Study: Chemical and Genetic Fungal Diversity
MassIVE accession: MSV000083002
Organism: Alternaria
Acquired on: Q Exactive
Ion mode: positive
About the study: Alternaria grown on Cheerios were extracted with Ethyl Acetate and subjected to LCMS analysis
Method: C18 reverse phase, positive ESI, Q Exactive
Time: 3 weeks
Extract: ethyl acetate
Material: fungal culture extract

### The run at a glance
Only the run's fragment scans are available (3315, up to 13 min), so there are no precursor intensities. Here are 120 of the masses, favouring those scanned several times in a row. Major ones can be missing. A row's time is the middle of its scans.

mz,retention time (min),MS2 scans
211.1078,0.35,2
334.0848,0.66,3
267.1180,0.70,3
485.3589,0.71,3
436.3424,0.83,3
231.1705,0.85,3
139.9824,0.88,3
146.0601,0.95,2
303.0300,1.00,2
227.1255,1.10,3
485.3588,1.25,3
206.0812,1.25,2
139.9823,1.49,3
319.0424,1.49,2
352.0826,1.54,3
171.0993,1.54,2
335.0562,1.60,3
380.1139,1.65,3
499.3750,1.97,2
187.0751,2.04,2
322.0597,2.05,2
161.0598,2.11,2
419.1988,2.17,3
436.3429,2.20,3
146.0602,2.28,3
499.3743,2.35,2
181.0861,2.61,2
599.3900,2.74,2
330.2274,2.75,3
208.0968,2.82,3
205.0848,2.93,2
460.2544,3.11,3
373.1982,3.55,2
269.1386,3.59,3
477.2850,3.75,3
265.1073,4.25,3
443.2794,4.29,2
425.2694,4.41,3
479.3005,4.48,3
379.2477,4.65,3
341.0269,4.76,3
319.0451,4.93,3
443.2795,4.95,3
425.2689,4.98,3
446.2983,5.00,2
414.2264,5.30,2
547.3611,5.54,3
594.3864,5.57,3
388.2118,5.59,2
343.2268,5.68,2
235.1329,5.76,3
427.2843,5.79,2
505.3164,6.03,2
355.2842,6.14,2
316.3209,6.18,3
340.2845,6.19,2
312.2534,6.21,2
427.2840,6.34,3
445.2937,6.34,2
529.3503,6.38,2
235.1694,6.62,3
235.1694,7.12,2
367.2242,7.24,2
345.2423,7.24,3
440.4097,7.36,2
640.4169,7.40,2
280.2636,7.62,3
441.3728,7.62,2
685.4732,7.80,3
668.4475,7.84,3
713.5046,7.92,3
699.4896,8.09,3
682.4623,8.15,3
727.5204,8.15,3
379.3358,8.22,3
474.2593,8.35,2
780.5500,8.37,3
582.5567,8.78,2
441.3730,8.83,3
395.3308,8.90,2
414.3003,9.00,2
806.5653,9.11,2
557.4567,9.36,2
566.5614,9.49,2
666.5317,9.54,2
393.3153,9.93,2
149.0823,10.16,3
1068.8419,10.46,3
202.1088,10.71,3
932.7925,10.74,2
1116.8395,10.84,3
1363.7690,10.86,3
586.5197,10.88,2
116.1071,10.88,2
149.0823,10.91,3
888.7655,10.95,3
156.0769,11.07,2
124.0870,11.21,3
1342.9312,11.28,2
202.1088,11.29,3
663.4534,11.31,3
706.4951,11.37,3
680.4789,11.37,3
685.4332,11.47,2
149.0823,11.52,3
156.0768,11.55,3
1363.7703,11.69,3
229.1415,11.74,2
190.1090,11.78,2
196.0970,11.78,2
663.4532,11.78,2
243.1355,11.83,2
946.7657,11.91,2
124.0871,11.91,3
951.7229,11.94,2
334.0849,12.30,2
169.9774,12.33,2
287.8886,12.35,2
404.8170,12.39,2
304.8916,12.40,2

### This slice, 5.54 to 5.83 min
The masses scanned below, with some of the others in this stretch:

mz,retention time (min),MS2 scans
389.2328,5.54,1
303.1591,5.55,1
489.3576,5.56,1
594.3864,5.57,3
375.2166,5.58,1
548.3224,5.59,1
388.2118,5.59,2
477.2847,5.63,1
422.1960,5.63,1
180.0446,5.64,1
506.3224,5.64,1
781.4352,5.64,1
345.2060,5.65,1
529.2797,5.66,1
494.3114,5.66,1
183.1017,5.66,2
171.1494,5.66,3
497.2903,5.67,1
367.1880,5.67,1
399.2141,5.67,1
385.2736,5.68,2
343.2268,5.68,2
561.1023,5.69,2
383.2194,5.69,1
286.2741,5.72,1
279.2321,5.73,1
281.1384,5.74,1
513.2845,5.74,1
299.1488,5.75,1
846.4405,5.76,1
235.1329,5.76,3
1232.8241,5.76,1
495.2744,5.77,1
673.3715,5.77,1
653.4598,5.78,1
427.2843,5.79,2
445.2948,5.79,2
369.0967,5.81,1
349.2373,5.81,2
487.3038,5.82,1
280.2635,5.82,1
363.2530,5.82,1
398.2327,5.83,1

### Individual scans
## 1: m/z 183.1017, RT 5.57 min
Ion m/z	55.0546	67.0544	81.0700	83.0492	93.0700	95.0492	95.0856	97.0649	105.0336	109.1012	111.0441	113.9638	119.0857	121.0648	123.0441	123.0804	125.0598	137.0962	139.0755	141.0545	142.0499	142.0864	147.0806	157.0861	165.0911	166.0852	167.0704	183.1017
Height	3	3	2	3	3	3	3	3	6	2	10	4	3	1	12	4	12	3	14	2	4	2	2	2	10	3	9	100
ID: C10H15O3+; most likely C10H14O3 as [M+H]+. No structure assigned. (p = 0.87).
Peaks: 55.0546 C4H7+ (loss of C6H8O3) | 67.0544 C5H7+ (loss of C5H8O3) | 81.0700 C6H9+ (loss of C4H6O3) | 83.0492 C5H7O+ (loss of C5H8O2) | 93.0700 C7H9+ (loss of C3H6O3) | 95.0492 C6H7O+ (loss of C4H8O2) | 95.0856 C7H11+ (loss of C3H4O3) | 97.0649 C6H9O+ (loss of C4H6O2) | 105.0336 C7H5O+ | 109.1012 C8H13+ (loss of C2H2O3) | 111.0441 C6H7O2+ (loss of C4H8O) | 119.0857 C9H11+ (loss of CH2O2 + H2O) | 121.0648 C8H9O+ (loss of C2H6O2) | 123.0441 C7H7O2+ (loss of C3H8O) | 123.0804 C8H11O+ (loss of C2H4O2) | 125.0598 C7H9O2+ (loss of C3H6O) | 137.0962 C9H13O+ (loss of CH2O2) | 139.0755 C8H11O2+ (loss of C2H4O) | 141.0545 C7H9O3+ (loss of C3H6) | 147.0806 C10H11O+ (loss of 2 H2O) | 157.0861 C8H13O3+ (loss of C2H2) | 165.0911 C10H13O2+ (loss of H2O) | 167.0704 C9H11O3+ (loss of CH4) | 183.1017 C10H15O3+ (precursor)

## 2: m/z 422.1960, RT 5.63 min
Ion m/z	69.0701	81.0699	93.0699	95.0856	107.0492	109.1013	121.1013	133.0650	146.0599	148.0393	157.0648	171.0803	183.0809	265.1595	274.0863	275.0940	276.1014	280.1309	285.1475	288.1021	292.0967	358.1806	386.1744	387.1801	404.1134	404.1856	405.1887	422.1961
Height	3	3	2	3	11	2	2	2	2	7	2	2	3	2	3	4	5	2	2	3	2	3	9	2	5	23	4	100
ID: Tentative composition C25H28NO5+. (p = 0.83).
Peaks: 69.0701 C5H9+ | 81.0699 C6H9+ | 93.0699 C7H9+ | 95.0856 C7H11+ | 107.0492 C7H7O+ | 109.1013 C8H13+ | 121.1013 C9H13+ | 133.0650 C9H9O+ | 146.0599 C9H8NO+ | 148.0393 C8H6NO2+ | 157.0648 C11H9O+ | 171.0803 C12H11O+ | 183.0809 C13H11O+ | 265.1595 C19H21O+ (loss of C6H7NO4) | 274.0863 C18H12NO2+ (loss of C7H16O3) | 275.0940 C18H13NO2+• | 276.1014 C18H14NO2+ (loss of C7H14O3) | 288.1021 C19H14NO2+ (loss of C6H14O3) | 292.0967 C18H14NO3+ (loss of C7H14O2) | 358.1806 C24H24NO2+ (loss of CH2O2 + H2O) | 386.1744 C25H24NO3+ (loss of 2 H2O) | 404.1856 C25H26NO4+ (loss of H2O) | 422.1961 C25H28NO5+ (precursor)

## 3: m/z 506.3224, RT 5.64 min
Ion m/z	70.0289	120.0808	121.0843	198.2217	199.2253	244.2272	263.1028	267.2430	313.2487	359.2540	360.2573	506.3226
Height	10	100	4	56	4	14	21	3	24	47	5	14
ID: C27H44N3O6+; most likely C27H43N3O6 as [M+H]+. No structure assigned. (p = 0.99).
Peaks: 70.0289 C3H4NO+ | 120.0808 C8H10N+ | 198.2217 C13H28N+ | 244.2272 C14H30NO2+ | 263.1028 C13H15N2O4+ | 313.2487 C17H33N2O3+ (loss of C10H11NO3) | 359.2540 C18H35N2O5+ (loss of C9H9NO) | 506.3226 C27H44N3O6+ (precursor)

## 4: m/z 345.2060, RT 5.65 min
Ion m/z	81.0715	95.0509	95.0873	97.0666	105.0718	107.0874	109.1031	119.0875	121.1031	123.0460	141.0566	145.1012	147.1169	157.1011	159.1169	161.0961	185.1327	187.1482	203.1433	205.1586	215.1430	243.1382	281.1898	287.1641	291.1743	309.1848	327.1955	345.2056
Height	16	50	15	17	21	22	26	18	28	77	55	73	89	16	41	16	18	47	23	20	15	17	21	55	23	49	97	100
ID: Ion formula C21H29O4+; adduct and structure open. (p = 1.00).
Peaks: 145.1012 C11H13+ | 147.1169 C11H15+ (loss of C10H14O4) | 157.1011 C12H13+ (loss of C9H16O4) | 159.1169 C12H15+ (loss of C9H14O4) | 161.0961 C11H13O+ (loss of C10H16O3) | 185.1327 C14H17+ (loss of C7H12O4) | 187.1482 C14H19+ (loss of C7H10O4) | 203.1433 C14H19O+ (loss of C7H10O3) | 205.1586 C14H21O+ (loss of C7H8O3) | 215.1430 C15H19O+ (loss of C6H10O3) | 243.1382 C16H19O2+ (loss of C5H10O2) | 281.1898 C20H25O+ (loss of CH2O2 + H2O) | 287.1641 C18H23O3+ (loss of C3H6O) | 291.1743 C21H23O+ (loss of 3 H2O) | 309.1848 C21H25O2+ (loss of 2 H2O) | 327.1955 C21H27O3+ (loss of H2O) | 345.2056 C21H29O4+ (precursor)

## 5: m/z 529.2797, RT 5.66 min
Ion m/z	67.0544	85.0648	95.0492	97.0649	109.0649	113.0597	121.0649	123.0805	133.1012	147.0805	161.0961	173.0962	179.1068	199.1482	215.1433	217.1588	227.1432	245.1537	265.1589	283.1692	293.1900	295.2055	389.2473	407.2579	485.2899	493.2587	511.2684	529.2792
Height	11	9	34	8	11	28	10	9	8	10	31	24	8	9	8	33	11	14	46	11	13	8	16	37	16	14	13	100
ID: Ion formula C30H41O8+; adduct and structure open. (p = 0.96).
Peaks: 67.0544 C5H7+ | 85.0648 C5H9O+ | 95.0492 C6H7O+ | 97.0649 C6H9O+ | 109.0649 C7H9O+ | 113.0597 C6H9O2+ | 121.0649 C8H9O+ | 123.0805 C8H11O+ | 133.1012 C10H13+ | 147.0805 C10H11O+ | 161.0961 C11H13O+ | 173.0962 C12H13O+ | 179.1068 C11H15O2+ | 199.1482 C15H19+ | 215.1433 C15H19O+ | 217.1588 C15H21O+ | 227.1432 C16H19O+ | 245.1537 C16H21O2+ | 265.1589 C19H21O+ | 283.1692 C19H23O2+ | 293.1900 C21H25O+ | 295.2055 C21H27O+ | 389.2473 C27H33O2+ (loss of C3H8O6) | 407.2579 C27H35O3+ (loss of C3H6O5) | 485.2899 C29H41O6+ (loss of CO2) | 493.2587 C30H37O6+ (loss of 2 H2O) | 511.2684 C30H39O7+ (loss of H2O) | 529.2792 C30H41O8+ (precursor)

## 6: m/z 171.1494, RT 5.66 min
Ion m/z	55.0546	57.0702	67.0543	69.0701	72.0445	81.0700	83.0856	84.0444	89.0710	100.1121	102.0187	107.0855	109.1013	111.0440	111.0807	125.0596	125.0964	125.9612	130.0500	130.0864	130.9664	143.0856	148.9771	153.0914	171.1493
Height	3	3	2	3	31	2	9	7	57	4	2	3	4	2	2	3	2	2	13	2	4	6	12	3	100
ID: C9H19N2O+; most likely C9H18N2O as [M+H]+. No structure assigned. (p = 0.93).
Possible structures for C9H18N2O [M+H]+ (probability): 3-Cyclohexyl-1,1-dimethylurea, CN(C)C(=O)NC1CCCCC1, p=0.14 | none of these, p=0.86
Peaks: 55.0546 C4H7+ (loss of C5H12N2O) | 57.0702 C4H9+ (loss of C5H10N2O) | 69.0701 C5H9+ (loss of C4H10N2O) | 72.0445 C3H6NO+ (loss of C6H13N) | 81.0700 C6H9+ (loss of C3H10N2O) | 83.0856 C6H11+ (loss of C3H8N2O) | 84.0444 C4H6NO+ (loss of C5H13N) | 89.0710 C3H9N2O+ (loss of C6H10) | 100.1121 C6H14N+ (loss of C3H5NO) | 107.0855 C8H11+ | 109.1013 C8H13+ (loss of CH6N2O) | 111.0807 C7H11O+ (loss of C2H8N2) | 171.1493 C9H19N2O+ (precursor)

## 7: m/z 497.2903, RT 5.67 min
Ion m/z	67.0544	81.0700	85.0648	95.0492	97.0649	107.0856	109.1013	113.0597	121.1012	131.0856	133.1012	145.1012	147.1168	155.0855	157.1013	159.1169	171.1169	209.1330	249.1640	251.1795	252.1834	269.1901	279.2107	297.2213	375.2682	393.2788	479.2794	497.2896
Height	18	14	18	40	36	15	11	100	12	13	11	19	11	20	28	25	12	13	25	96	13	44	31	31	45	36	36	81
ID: Ion formula C30H41O6+; adduct and structure open. (p = 0.98).
Peaks: 67.0544 C5H7+ | 81.0700 C6H9+ | 85.0648 C5H9O+ | 95.0492 C6H7O+ | 97.0649 C6H9O+ | 107.0856 C8H11+ | 109.1013 C8H13+ | 113.0597 C6H9O2+ | 121.1012 C9H13+ | 131.0856 C10H11+ | 133.1012 C10H13+ | 145.1012 C11H13+ | 147.1168 C11H15+ | 155.0855 C12H11+ | 157.1013 C12H13+ | 159.1169 C12H15+ | 171.1169 C13H15+ | 209.1330 C16H17+ | 249.1640 C19H21+ | 251.1795 C19H23+ | 269.1901 C19H25O+ | 279.2107 C21H27+ | 297.2213 C21H29O+ | 375.2682 C27H35O+ (loss of C3H6O5) | 393.2788 C27H37O2+ (loss of C3H4O4) | 479.2794 C30H39O5+ (loss of H2O) | 497.2896 C30H41O6+ (precursor)

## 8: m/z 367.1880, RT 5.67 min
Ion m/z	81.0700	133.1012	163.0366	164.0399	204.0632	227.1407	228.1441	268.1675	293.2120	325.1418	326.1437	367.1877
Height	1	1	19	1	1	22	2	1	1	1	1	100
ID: C21H28NaO4+; most likely C21H28O4 as [M+Na]+. No structure assigned. (p = 0.90).
Possible structures for C21H28O4 [M+Na]+ (probability): CC1CC(=O)C2=C(O1)OC1(C)CCC3C(C)(C)C=CC(=O)C3(C)C1C2, p=0.16 | CC1CC2=C(CC3C(C)(CCC4C(C)(C)C=CC(=O)C43C)O2)C(=O)O1, p=0.09 | CC(C=O)=CCCC(C)C1=CCC2(C)OC3=C(CC12)C(=O)CCC3O, p=0.05 | none of these, p=0.70
Peaks: 163.0366 C7H8NaO3+ | 227.1407 C14H20NaO+ (loss of C7H8O3) | 367.1877 C21H28NaO4+ (precursor)

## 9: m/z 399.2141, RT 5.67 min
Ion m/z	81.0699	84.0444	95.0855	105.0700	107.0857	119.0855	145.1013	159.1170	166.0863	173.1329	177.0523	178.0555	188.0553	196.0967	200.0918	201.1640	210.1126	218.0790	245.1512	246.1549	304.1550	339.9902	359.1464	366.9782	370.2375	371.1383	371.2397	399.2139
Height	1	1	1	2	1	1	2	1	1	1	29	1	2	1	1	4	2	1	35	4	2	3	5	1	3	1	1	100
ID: C22H32NaO5+; most likely C22H32O5 as [M+Na]+. No structure assigned. (p = 0.92).
Peaks: 105.0700 C8H9+ | 107.0857 C8H11+ | 145.1013 C11H13+ | 177.0523 C8H10NaO3+ | 201.1640 C15H21+ (loss of C7H11NaO5) | 245.1512 C14H22NaO2+ (loss of C8H10O3) | 399.2139 C22H32NaO5+ (precursor)

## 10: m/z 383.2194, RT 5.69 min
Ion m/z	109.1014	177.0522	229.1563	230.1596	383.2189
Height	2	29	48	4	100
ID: C22H32NaO4+; most likely C22H32O4 as [M+Na]+. No structure assigned. (p = 0.99). Class: Prenol lipids.
Peaks: 177.0522 C8H10NaO3+ | 229.1563 C14H22NaO+ (loss of C8H10O3) | 383.2189 C22H32NaO4+ (precursor)

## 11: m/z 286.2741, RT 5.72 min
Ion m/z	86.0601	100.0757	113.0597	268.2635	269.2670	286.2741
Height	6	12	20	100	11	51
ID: C17H36NO2+; most likely C17H35NO2 as [M+H]+. No structure assigned. (p = 0.93).
Peaks: 86.0601 C4H8NO+ | 100.0757 C5H10NO+ (loss of C12H26O) | 113.0597 C6H9O2+ | 268.2635 C17H34NO+ (loss of H2O) | 286.2741 C17H36NO2+ (precursor)

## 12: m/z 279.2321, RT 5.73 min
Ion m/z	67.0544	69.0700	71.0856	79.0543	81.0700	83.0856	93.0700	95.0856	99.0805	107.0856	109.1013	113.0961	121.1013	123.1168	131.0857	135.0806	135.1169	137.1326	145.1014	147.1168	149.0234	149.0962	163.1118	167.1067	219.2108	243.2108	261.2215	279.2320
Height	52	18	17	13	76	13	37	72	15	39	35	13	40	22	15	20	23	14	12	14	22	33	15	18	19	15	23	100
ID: Ion formula C18H31O2+; adduct and structure open. (p = 1.00).
Peaks: 67.0544 C5H7+ | 69.0700 C5H9+ | 71.0856 C5H11+ | 79.0543 C6H7+ | 81.0700 C6H9+ (loss of C12H22O2) | 83.0856 C6H11+ (loss of C12H20O2) | 93.0700 C7H9+ (loss of C11H22O2) | 95.0856 C7H11+ (loss of C11H20O2) | 99.0805 C6H11O+ (loss of C12H20O) | 107.0856 C8H11+ (loss of C10H20O2) | 109.1013 C8H13+ (loss of C10H18O2) | 113.0961 C7H13O+ (loss of C11H18O) | 121.1013 C9H13+ (loss of C9H18O2) | 123.1168 C9H15+ (loss of C9H16O2) | 131.0857 C10H11+ | 135.0806 C9H11O+ (loss of C9H20O) | 135.1169 C10H15+ (loss of C8H16O2) | 137.1326 C10H17+ (loss of C8H14O2) | 145.1014 C11H13+ | 147.1168 C11H15+ (loss of C7H16O2) | 149.0962 C10H13O+ (loss of C8H18O) | 163.1118 C11H15O+ (loss of C7H16O) | 167.1067 C10H15O2+ (loss of C8H16) | 219.2108 C16H27+ (loss of C2H4O2) | 243.2108 C18H27+ (loss of 2 H2O) | 261.2215 C18H29O+ (loss of H2O) | 279.2320 C18H31O2+ (precursor)

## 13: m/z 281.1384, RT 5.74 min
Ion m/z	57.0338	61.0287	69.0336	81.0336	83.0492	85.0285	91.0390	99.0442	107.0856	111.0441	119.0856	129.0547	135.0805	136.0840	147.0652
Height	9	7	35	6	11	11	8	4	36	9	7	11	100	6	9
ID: Ion formula C15H21O5+; adduct and structure open. (p = 1.00).
Possible structures for C15H22O6 [M+H-H2O]+ (probability): Cc1ccc(C2OC(CO)C(O)C(C(O)CO)O2)cc1C, p=0.27 | Cc1ccc(C2OCC(O)C(C(O)C(O)CO)O2)cc1C, p=0.09 | Cc1ccc(C2OCC(O)C(C(O)C(O)CO)O2)c(C)c1, p=0.07 | none of these, p=0.57
Peaks: 57.0338 C3H5O+ | 61.0287 C2H5O2+ | 69.0336 C4H5O+ | 81.0336 C5H5O+ | 83.0492 C5H7O+ (loss of C10H14O4) | 85.0285 C4H5O2+ (loss of C11H16O3) | 91.0390 C3H7O3+ (loss of C12H14O2) | 107.0856 C8H11+ (loss of C7H10O5) | 111.0441 C6H7O2+ (loss of C9H14O3) | 119.0856 C9H11+ (loss of C6H10O5) | 129.0547 C6H9O3+ (loss of C9H12O2) | 135.0805 C9H11O+ (loss of C6H10O4) | 147.0652 C6H11O4+ (loss of C9H10O)

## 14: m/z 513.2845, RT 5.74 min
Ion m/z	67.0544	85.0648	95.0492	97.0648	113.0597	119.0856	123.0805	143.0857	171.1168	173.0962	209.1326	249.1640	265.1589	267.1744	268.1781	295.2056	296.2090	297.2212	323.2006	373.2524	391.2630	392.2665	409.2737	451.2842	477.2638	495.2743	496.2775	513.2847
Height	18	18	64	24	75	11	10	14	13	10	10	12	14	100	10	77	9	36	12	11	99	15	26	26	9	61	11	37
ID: Ion formula C30H41O7+; adduct and structure open. (p = 0.97).
Peaks: 67.0544 C5H7+ | 85.0648 C5H9O+ | 95.0492 C6H7O+ | 97.0648 C6H9O+ | 113.0597 C6H9O2+ | 119.0856 C9H11+ | 123.0805 C8H11O+ | 143.0857 C11H11+ | 171.1168 C13H15+ | 173.0962 C12H13O+ | 209.1326 C16H17+ | 249.1640 C19H21+ | 265.1589 C19H21O+ | 267.1744 C19H23O+ | 295.2056 C21H27O+ | 297.2212 C21H29O+ | 323.2006 C22H27O2+ (loss of C8H14O5) | 373.2524 C27H33O+ (loss of C3H8O6) | 391.2630 C27H35O2+ (loss of C3H6O5) | 409.2737 C27H37O3+ (loss of C3H4O4) | 451.2842 C29H39O4+ (loss of CH2O3) | 477.2638 C30H37O5+ (loss of 2 H2O) | 495.2743 C30H39O6+ (loss of H2O) | 513.2847 C30H41O7+ (precursor)

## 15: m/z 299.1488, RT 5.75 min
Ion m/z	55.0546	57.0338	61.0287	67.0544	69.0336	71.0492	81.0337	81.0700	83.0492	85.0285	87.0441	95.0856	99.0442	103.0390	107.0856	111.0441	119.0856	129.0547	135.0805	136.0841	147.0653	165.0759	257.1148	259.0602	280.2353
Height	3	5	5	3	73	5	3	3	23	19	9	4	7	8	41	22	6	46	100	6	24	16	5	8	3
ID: C15H23O6+; most likely C15H22O6 as [M+H]+. No structure assigned. (p = 0.98).
Possible structures for C15H22O6 [M+H]+ (probability): Cc1ccc(C2OCC(O)C(C(O)C(O)CO)O2)cc1C, p=0.14 | Cc1ccc(C2OC(CO)C(O)C(C(O)CO)O2)cc1C, p=0.11 | Cc1ccc(C2OCC(O)C(C(O)C(O)CO)O2)c(C)c1, p=0.05 | none of these, p=0.70
Peaks: 57.0338 C3H5O+ | 61.0287 C2H5O2+ | 69.0336 C4H5O+ | 71.0492 C4H7O+ | 83.0492 C5H7O+ | 85.0285 C4H5O2+ | 87.0441 C4H7O2+ | 95.0856 C7H11+ | 99.0442 C5H7O2+ | 103.0390 C4H7O3+ (loss of C11H16O3) | 107.0856 C8H11+ (loss of C7H12O6) | 111.0441 C6H7O2+ (loss of C9H16O4) | 119.0856 C9H11+ (loss of C6H12O6) | 129.0547 C6H9O3+ (loss of C9H14O3) | 135.0805 C9H11O+ (loss of C6H12O5) | 147.0653 C6H11O4+ (loss of C9H12O2) | 165.0759 C6H13O5+ (loss of C9H10O)

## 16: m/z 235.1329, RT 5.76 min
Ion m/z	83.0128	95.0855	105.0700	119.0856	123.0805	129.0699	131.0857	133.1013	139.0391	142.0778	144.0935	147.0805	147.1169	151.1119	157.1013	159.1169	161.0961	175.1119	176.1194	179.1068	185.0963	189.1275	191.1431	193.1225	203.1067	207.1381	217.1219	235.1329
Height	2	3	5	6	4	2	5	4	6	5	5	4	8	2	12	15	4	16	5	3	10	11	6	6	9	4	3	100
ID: Ion formula C14H19O3+; adduct and structure open. (p = 1.00). Class: Pyrans.
Peaks: 83.0128 C4H3O2+ (loss of C10H16O) | 95.0855 C7H11+ (loss of C7H8O3) | 105.0700 C8H9+ (loss of C6H10O3) | 119.0856 C9H11+ (loss of C5H8O3) | 123.0805 C8H11O+ (loss of C6H8O2) | 129.0699 C10H9+ (loss of C4H10O3) | 131.0857 C10H11+ (loss of C4H8O3) | 133.1013 C10H13+ (loss of C4H6O3) | 139.0391 C7H7O3+ (loss of C7H12) | 142.0778 C11H10+• | 144.0935 C11H12+• | 147.0805 C10H11O+ (loss of C4H8O2) | 147.1169 C11H15+ (loss of C3H4O3) | 151.1119 C10H15O+ (loss of C4H4O2) | 157.1013 C12H13+ (loss of C2H6O3) | 159.1169 C12H15+ (loss of C2H4O3) | 161.0961 C11H13O+ (loss of C3H6O2) | 175.1119 C12H15O+ (loss of C2H4O2) | 176.1194 C12H16O+• | 179.1068 C11H15O2+ (loss of C3H4O) | 185.0963 C13H13O+ | 189.1275 C13H17O+ (loss of CH2O2) | 191.1431 C13H19O+ (loss of CO2) | 193.1225 C12H17O2+ (loss of C2H2O) | 203.1067 C13H15O2+ (loss of CH4O) | 207.1381 C13H19O2+ (loss of CO) | 217.1219 C14H17O2+ (loss of H2O) | 235.1329 C14H19O3+ (precursor)

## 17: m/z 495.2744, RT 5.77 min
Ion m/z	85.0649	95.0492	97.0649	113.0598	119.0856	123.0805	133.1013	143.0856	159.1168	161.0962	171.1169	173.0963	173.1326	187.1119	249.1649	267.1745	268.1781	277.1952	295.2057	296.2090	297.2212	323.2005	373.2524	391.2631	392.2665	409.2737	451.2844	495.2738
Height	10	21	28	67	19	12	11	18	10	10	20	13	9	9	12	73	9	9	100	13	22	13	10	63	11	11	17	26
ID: Ion formula C30H39O6+; adduct and structure open. Another ion of the same compound would help confirm this. (p = 0.91).
Peaks: 85.0649 C5H9O+ | 95.0492 C6H7O+ | 97.0649 C6H9O+ | 113.0598 C6H9O2+ | 119.0856 C9H11+ | 123.0805 C8H11O+ | 133.1013 C10H13+ | 143.0856 C11H11+ | 159.1168 C12H15+ | 161.0962 C11H13O+ | 171.1169 C13H15+ | 173.0963 C12H13O+ | 173.1326 C13H17+ | 187.1119 C13H15O+ | 267.1745 C19H23O+ | 277.1952 C21H25+ | 295.2057 C21H27O+ | 297.2212 C21H29O+ (loss of C9H10O5) | 323.2005 C22H27O2+ (loss of C8H12O4) | 373.2524 C27H33O+ (loss of C3H6O5) | 391.2631 C27H35O2+ (loss of C3H4O4) | 409.2737 C27H37O3+ (loss of C3H2O3) | 451.2844 C29H39O4+ (loss of CO2) | 495.2738 C30H39O6+ (precursor)

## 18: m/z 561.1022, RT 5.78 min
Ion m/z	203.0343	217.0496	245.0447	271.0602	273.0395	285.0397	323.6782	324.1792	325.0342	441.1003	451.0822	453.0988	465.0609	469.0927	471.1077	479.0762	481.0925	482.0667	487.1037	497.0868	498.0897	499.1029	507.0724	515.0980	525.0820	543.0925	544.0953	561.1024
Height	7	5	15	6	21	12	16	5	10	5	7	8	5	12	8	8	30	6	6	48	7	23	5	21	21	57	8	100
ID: C29H21O12+; most likely C29H20O12 as [M+H]+. No structure assigned. (p = 0.97).
Possible structures for C29H20O12 [M+H]+ (probability): Alternarlactone B, COc1cc(O)c2c(c1)C1=CC(=O)C3(O)Oc4c(O)cc5oc(=O)c6c(O)cc(OC)cc6c5c4C3C1(C)OC2=O, p=0.13 | Verrulactone E, COc1cc(O)c2c(c1)C1=CC(=O)C3(O)c4c(OC)cc(O)c5c(=O)oc6cc(O)c(O)c(c6c45)C3C1(C)OC2=O, p=0.10 | none of these, p=0.77
Peaks: 203.0343 C11H7O4+ | 217.0496 C12H9O4+ | 245.0447 C13H9O5+ | 271.0602 C15H11O5+ | 273.0395 C14H9O6+ | 285.0397 C15H9O6+ | 325.0342 C17H9O7+ | 451.0822 C27H15O7+ (loss of C2H6O5) | 453.0988 C27H17O7+ (loss of C2H4O5) | 469.0927 C27H17O8+ (loss of C2H4O4) | 471.1077 C27H19O8+ (loss of C2H2O4) | 479.0762 C28H15O8+ | 481.0925 C28H17O8+ (loss of CH4O4) | 487.1037 C27H19O9+ (loss of C2H2O3) | 497.0868 C28H17O9+ (loss of CH2O2 + H2O) | 499.1029 C28H19O9+ (loss of CH2O3) | 507.0724 C29H15O9+ (loss of 3 H2O) | 515.0980 C28H19O10+ (loss of CH2O2) | 525.0820 C29H17O10+ (loss of 2 H2O) | 543.0925 C29H19O11+ (loss of H2O) | 561.1024 C29H21O12+ (precursor)

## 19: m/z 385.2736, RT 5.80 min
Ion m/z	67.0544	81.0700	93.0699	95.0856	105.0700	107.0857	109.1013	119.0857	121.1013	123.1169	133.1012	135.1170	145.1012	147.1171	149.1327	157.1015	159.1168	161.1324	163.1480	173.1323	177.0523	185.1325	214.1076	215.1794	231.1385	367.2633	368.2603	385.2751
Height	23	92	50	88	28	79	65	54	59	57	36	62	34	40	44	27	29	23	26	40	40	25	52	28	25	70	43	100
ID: Ion formula C25H37O3+; adduct and structure open. (p = 1.00).
Peaks: 67.0544 C5H7+ | 81.0700 C6H9+ | 93.0699 C7H9+ | 95.0856 C7H11+ | 105.0700 C8H9+ | 107.0857 C8H11+ | 109.1013 C8H13+ | 119.0857 C9H11+ | 121.1013 C9H13+ | 123.1169 C9H15+ | 133.1012 C10H13+ | 135.1170 C10H15+ | 145.1012 C11H13+ | 147.1171 C11H15+ | 149.1327 C11H17+ | 157.1015 C12H13+ | 159.1168 C12H15+ | 161.1324 C12H17+ | 163.1480 C12H19+ | 173.1323 C13H17+ | 185.1325 C14H17+ | 215.1794 C16H23+ (loss of C9H14O3) | 231.1385 C15H19O2+ (loss of C10H18O) | 367.2633 C25H35O2+ (loss of H2O) | 385.2751 C25H37O3+ (precursor)

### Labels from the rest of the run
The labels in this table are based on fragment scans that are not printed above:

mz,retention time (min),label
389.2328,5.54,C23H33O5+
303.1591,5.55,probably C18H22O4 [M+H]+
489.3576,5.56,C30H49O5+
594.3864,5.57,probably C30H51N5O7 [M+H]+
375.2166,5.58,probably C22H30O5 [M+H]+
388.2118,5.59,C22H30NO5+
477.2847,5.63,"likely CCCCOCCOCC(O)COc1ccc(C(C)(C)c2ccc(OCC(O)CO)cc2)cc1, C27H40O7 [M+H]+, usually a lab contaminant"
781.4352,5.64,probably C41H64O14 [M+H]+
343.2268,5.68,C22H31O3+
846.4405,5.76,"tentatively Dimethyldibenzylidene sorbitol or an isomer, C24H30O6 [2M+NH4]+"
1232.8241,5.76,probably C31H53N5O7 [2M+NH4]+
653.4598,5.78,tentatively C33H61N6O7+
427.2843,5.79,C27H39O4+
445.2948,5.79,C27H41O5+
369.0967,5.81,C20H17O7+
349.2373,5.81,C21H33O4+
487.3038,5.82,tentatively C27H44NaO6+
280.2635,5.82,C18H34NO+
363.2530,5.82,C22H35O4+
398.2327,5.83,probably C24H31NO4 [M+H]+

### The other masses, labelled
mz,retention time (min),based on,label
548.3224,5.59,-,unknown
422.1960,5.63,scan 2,tentatively C25H28NO5+
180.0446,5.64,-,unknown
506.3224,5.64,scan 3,probably C27H43N3O6 [M+H]+
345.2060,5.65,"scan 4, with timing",probably [M+H]+ of the molecule that gives 367.1880 (C21H28O4)
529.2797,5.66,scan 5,C30H41O8+
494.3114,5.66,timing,"probably [M+NH4]+ of the molecule that gives 477.2847 (C27H40O7), usually a lab contaminant"
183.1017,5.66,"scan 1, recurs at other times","probably C10H14O3 [M+H]+ (perhaps background, or a peak's tail)"
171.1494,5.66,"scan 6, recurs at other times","probably C9H18N2O [M+H]+ (perhaps background, or a peak's tail)"
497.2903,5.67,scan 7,C30H41O6+
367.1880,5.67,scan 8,probably C21H28O4 [M+Na]+
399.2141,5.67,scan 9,probably C22H32O5 [M+Na]+
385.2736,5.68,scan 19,C25H37O3+
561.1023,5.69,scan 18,probably C29H20O12 [M+H]+
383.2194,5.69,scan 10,probably C22H32O4 [M+Na]+
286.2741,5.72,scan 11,probably C17H35NO2 [M+H]+
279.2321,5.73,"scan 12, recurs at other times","C18H31O2+ (perhaps background, or a peak's tail)"
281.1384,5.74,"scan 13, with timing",probably [M+H-H2O]+ of the molecule that gives 299.1488 (C15H22O6)
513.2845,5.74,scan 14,C30H41O7+
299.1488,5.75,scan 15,probably C15H22O6 [M+H]+
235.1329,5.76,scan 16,C14H19O3+
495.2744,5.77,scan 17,probably C30H39O6+
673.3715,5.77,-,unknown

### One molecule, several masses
- At 5.63 min, 2 masses probably come from one molecule, likely CCCCOCCOCC(O)COc1ccc(C(C)(C)c2ccc(OCC(O)CO)cc2)cc1 (C27H40O7), usually a lab contaminant: 477.2847 [M+H]+ and 494.3114 [M+NH4]+.
- At 5.67 min, 2 masses probably come from one molecule, C21H28O4: 367.1880 [M+Na]+ and 345.2060 [M+H]+.
- At 5.75 min, 2 masses probably come from one molecule, C15H22O6: 299.1488 [M+H]+ and 281.1384 [M+H-H2O]+.